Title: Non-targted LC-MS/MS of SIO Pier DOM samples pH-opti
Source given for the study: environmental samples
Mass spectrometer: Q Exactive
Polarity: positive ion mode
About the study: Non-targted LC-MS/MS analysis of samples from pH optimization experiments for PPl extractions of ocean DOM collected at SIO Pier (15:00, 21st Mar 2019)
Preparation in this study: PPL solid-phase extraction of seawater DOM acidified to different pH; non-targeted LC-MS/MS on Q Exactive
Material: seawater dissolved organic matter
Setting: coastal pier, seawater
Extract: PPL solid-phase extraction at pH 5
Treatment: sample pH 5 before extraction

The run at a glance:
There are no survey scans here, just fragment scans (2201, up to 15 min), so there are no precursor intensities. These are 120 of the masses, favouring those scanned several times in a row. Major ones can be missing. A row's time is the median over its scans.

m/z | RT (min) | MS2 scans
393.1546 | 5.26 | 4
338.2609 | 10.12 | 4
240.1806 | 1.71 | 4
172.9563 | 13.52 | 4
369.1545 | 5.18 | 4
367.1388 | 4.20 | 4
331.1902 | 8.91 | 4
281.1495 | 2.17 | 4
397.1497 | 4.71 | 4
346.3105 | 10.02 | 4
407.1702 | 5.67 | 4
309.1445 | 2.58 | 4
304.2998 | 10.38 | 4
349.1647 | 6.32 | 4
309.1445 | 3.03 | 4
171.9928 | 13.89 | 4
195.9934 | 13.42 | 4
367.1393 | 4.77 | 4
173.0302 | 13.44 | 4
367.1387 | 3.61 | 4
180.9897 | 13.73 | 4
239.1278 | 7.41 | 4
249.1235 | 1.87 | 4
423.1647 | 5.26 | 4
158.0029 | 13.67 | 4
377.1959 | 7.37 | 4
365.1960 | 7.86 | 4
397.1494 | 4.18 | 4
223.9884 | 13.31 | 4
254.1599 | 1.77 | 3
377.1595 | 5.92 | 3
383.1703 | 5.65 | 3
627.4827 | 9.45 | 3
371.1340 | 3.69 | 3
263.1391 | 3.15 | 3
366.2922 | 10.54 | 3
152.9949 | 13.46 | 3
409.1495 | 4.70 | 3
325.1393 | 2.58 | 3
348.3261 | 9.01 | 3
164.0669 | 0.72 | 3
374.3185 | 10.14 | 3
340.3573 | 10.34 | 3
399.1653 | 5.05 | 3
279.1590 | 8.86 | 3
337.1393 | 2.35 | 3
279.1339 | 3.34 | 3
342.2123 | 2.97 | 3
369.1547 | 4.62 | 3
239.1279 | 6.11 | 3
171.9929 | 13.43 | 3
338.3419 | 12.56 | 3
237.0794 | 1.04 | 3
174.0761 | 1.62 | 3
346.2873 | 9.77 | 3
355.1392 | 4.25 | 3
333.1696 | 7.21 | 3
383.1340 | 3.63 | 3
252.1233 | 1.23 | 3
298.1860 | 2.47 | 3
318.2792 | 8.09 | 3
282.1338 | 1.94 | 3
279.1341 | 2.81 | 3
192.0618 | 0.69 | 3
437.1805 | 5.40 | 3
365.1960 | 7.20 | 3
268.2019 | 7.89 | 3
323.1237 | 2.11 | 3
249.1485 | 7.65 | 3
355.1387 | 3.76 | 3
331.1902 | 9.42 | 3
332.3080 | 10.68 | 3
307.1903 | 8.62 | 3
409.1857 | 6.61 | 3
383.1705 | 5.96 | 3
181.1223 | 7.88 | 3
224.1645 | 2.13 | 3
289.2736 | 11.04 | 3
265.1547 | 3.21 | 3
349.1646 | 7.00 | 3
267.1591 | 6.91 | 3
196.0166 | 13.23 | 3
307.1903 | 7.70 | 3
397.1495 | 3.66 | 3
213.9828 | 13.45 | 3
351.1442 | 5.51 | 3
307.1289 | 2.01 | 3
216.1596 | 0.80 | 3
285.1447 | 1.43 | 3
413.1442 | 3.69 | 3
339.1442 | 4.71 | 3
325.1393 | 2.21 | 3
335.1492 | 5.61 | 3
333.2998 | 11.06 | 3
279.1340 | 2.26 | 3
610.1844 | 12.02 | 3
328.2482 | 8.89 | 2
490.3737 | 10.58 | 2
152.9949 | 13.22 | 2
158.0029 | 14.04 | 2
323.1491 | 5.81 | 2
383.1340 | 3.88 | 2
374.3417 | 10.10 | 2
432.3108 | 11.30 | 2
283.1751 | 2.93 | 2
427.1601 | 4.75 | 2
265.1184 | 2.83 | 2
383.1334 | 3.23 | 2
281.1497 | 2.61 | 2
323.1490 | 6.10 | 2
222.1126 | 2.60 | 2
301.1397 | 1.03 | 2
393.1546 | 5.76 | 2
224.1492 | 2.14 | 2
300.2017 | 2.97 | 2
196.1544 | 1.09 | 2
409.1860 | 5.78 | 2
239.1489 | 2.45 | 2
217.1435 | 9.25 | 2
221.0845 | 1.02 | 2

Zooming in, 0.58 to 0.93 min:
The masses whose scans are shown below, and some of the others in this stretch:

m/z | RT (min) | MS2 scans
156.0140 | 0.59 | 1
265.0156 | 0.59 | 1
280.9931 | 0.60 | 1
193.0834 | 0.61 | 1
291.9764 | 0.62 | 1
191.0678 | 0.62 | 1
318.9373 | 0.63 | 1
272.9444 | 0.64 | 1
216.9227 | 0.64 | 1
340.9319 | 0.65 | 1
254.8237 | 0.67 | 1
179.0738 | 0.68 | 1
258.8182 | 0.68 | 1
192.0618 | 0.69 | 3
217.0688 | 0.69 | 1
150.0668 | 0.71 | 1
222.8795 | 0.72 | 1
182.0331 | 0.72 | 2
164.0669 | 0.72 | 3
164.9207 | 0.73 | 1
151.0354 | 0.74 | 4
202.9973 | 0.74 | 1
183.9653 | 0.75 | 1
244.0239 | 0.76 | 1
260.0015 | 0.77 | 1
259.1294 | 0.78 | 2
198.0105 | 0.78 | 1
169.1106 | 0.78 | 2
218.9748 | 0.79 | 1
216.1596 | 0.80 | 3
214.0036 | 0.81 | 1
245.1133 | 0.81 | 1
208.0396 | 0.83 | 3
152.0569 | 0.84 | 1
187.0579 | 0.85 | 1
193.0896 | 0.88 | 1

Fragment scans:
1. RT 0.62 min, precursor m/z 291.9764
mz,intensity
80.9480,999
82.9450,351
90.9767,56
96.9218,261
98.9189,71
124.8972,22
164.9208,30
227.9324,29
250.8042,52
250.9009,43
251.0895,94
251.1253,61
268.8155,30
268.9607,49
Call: Reads as inorganic or metal-containing ion. Estimated probability 0.80.

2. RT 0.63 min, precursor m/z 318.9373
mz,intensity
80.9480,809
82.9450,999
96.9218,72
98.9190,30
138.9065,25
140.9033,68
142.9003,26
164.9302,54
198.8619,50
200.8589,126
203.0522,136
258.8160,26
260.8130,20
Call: Reads as inorganic or metal-containing ion. Estimated probability 0.80.

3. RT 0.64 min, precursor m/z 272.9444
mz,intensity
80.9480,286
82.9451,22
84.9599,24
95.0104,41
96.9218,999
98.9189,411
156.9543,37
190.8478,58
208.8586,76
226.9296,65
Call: Reads as inorganic or metal-containing ion. Estimated probability 0.80.

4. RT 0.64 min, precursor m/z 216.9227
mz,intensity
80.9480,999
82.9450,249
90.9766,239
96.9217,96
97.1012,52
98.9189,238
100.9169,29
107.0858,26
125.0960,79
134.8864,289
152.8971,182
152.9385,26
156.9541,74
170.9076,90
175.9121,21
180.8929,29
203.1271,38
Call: Reads as salt cluster ion (C2O2ClF3Na3+). Estimated probability 0.97.

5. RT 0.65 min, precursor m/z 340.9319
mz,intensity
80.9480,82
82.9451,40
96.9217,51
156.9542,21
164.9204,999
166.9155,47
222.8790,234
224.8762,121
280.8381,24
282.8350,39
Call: Reads as inorganic or metal-containing ion. Estimated probability 0.80.

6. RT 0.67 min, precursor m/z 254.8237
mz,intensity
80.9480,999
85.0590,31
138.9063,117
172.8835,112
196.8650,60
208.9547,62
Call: Reads as inorganic or metal-containing ion. Estimated probability 0.80.

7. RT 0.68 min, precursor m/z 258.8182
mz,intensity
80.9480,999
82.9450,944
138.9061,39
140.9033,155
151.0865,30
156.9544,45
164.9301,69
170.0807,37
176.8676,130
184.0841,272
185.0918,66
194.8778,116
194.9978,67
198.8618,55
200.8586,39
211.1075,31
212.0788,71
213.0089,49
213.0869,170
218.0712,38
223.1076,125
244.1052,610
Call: Reads as inorganic or metal-containing ion. Estimated probability 0.80.

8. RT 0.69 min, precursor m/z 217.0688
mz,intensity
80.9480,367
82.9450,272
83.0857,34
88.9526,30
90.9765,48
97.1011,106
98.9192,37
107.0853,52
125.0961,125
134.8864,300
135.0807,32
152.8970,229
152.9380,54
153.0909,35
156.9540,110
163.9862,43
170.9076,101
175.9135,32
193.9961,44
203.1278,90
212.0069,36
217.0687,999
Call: No formula scored well. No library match.

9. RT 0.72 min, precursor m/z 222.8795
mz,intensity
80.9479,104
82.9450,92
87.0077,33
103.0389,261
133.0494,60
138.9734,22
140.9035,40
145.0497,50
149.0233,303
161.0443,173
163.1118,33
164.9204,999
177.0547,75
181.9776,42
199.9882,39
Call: Reads as inorganic or metal-containing ion. A better scan would help confirm this. Estimated probability 0.78.

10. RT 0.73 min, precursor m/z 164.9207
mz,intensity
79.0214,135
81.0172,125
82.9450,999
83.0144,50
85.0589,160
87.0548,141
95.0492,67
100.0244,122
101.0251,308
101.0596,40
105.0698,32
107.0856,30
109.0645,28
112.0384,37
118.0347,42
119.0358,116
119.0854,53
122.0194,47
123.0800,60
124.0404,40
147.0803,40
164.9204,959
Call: No formula scored well. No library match.

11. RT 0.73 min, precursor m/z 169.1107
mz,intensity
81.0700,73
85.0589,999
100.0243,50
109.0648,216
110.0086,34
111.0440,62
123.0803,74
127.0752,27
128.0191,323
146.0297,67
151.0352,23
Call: Possibly a dimer of the ion at 85.0589. Low-mass fragments fit 123.0803 C8H11O+, 111.0440 C6H7O2+, 109.0648 C7H9O+. No formula scored well. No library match.

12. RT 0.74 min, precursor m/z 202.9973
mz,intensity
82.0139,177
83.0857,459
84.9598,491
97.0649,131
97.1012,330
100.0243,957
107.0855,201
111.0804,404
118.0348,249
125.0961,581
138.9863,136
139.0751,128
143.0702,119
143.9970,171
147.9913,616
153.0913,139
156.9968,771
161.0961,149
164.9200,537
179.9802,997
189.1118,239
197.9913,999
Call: No formula scored well. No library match.

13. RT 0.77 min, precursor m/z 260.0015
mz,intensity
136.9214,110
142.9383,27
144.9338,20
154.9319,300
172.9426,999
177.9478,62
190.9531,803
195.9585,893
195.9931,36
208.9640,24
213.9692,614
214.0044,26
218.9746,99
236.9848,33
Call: Reads as inorganic or metal-containing ion. Estimated probability 0.80.

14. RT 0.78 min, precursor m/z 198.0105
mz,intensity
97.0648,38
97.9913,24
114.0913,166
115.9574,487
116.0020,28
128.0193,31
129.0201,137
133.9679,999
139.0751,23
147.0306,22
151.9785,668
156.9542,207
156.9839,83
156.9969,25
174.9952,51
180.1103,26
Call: Reads as inorganic or metal-containing ion. Estimated probability 0.80.

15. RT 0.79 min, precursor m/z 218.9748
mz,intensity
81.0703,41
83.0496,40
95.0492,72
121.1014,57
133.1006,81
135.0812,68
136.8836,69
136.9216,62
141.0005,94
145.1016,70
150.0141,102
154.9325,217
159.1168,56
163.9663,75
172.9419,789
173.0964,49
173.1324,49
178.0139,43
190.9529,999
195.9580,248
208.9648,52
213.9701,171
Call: Reads as inorganic or metal-containing ion. Estimated probability 0.80.

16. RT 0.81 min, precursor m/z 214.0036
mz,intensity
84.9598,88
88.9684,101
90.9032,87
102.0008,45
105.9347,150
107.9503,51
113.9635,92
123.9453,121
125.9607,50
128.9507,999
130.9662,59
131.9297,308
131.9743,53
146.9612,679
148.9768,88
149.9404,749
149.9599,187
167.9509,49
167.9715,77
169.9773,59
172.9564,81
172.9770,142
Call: Reads as inorganic or metal-containing ion. Estimated probability 0.80.

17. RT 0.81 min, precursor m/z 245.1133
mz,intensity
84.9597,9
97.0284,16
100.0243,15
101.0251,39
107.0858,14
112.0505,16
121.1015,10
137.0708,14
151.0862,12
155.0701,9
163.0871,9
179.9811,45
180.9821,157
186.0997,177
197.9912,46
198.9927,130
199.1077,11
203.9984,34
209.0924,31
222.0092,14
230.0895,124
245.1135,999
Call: Tentatively Palythine, COC1=C(N)CC(O)(CO)CC1=NCC(=O)O (C10H16N2O5, [M+H]+).

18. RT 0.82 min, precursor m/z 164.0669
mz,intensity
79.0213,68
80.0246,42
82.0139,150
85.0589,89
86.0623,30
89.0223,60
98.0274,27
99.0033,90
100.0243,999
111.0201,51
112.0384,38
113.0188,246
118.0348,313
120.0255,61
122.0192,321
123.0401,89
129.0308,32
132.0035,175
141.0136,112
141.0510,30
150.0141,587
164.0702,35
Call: Reads as magnesium adduct ion (MgC6H10N3O+). Estimated probability 0.65.

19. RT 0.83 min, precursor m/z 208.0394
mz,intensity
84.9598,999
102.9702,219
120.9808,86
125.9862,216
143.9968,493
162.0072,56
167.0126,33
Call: Reads as calcium adduct ion (CaC7H10N3O2+). Estimated probability 0.80.

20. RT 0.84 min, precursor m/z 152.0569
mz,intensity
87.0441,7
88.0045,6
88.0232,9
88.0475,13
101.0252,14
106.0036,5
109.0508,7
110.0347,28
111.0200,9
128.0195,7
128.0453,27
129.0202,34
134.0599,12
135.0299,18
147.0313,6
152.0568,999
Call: Ion formula C5H6N5O+; adduct and structure open.

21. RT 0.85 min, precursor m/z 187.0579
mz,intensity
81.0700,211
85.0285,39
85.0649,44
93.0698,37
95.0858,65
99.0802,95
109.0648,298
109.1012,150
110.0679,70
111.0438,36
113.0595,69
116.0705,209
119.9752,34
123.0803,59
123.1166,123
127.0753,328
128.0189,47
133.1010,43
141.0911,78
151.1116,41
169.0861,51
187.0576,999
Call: Ion formula probably C6H12NaO5+. The call may need more than this one scan.

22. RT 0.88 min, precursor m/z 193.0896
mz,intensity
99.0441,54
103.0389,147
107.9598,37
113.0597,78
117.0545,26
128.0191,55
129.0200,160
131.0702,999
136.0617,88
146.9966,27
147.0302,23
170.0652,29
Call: Ion formula probably C8H17O3S+. Estimated probability 0.70.
Assigned peaks:
- 131.0702 = C6H11O3+ (loss of C2H6S)
- 113.0597 = C6H9O2+
- 103.0389 = C4H7O3+ (loss of C4H10S)
- 99.0441 = C5H7O2+
Candidates for C8H17O3S [M]+, with the chance of each:
- COC(=O)CC(O)CC[S+](C)C (in silico), p=15%
- not listed, p=85%

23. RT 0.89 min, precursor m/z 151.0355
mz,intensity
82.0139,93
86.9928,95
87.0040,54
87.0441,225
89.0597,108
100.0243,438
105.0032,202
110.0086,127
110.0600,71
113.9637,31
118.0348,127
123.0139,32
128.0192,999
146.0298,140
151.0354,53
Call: Reads as magnesium adduct ion (MgC5H7N2O2+). A better scan would help confirm this. Estimated probability 0.77.

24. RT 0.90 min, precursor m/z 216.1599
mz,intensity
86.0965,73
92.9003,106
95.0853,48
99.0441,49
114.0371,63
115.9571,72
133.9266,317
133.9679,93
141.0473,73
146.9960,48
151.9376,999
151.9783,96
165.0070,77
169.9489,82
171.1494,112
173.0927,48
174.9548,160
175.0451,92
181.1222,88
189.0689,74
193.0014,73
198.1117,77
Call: Ion formula probably C11H22NO3+. Some main peaks are unassigned, so the spectrum may be mixed.

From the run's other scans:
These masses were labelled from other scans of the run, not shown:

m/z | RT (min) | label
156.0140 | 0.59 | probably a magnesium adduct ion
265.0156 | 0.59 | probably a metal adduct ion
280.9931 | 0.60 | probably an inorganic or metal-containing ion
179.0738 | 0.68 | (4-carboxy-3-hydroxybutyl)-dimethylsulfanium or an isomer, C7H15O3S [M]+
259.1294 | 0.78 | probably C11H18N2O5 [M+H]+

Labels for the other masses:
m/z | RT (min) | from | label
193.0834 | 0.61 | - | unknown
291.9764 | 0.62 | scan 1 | probably an inorganic or metal-containing ion
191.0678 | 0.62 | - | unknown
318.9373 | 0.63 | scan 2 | probably an inorganic or metal-containing ion
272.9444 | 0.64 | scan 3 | probably an inorganic or metal-containing ion
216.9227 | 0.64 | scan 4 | probably a salt cluster ion
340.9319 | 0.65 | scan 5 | probably an inorganic or metal-containing ion
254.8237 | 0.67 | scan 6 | probably an inorganic or metal-containing ion
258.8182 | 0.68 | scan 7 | probably an inorganic or metal-containing ion
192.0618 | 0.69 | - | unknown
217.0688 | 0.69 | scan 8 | unknown
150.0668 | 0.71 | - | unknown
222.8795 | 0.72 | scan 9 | probably an inorganic or metal-containing ion
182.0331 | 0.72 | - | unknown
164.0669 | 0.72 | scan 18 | probably a magnesium adduct ion
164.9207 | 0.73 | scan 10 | unknown
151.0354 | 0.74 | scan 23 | probably a magnesium adduct ion
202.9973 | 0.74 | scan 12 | unknown
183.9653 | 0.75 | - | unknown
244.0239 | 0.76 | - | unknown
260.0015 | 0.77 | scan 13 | probably an inorganic or metal-containing ion
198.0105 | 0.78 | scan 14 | probably an inorganic or metal-containing ion
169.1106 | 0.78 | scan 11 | unknown
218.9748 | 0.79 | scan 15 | probably an inorganic or metal-containing ion
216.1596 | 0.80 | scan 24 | tentatively C11H22NO3+ (the spectrum may be mixed)
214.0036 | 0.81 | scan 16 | probably an inorganic or metal-containing ion
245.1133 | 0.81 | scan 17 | tentatively Palythine, C10H16N2O5 [M+H]+
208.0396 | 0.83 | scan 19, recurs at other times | probably a calcium adduct ion (perhaps background, or a peak's tail)
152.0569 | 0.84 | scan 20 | probably C5H6N5O+
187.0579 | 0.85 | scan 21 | tentatively C6H12NaO5+
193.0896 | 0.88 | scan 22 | tentatively C8H17O3S+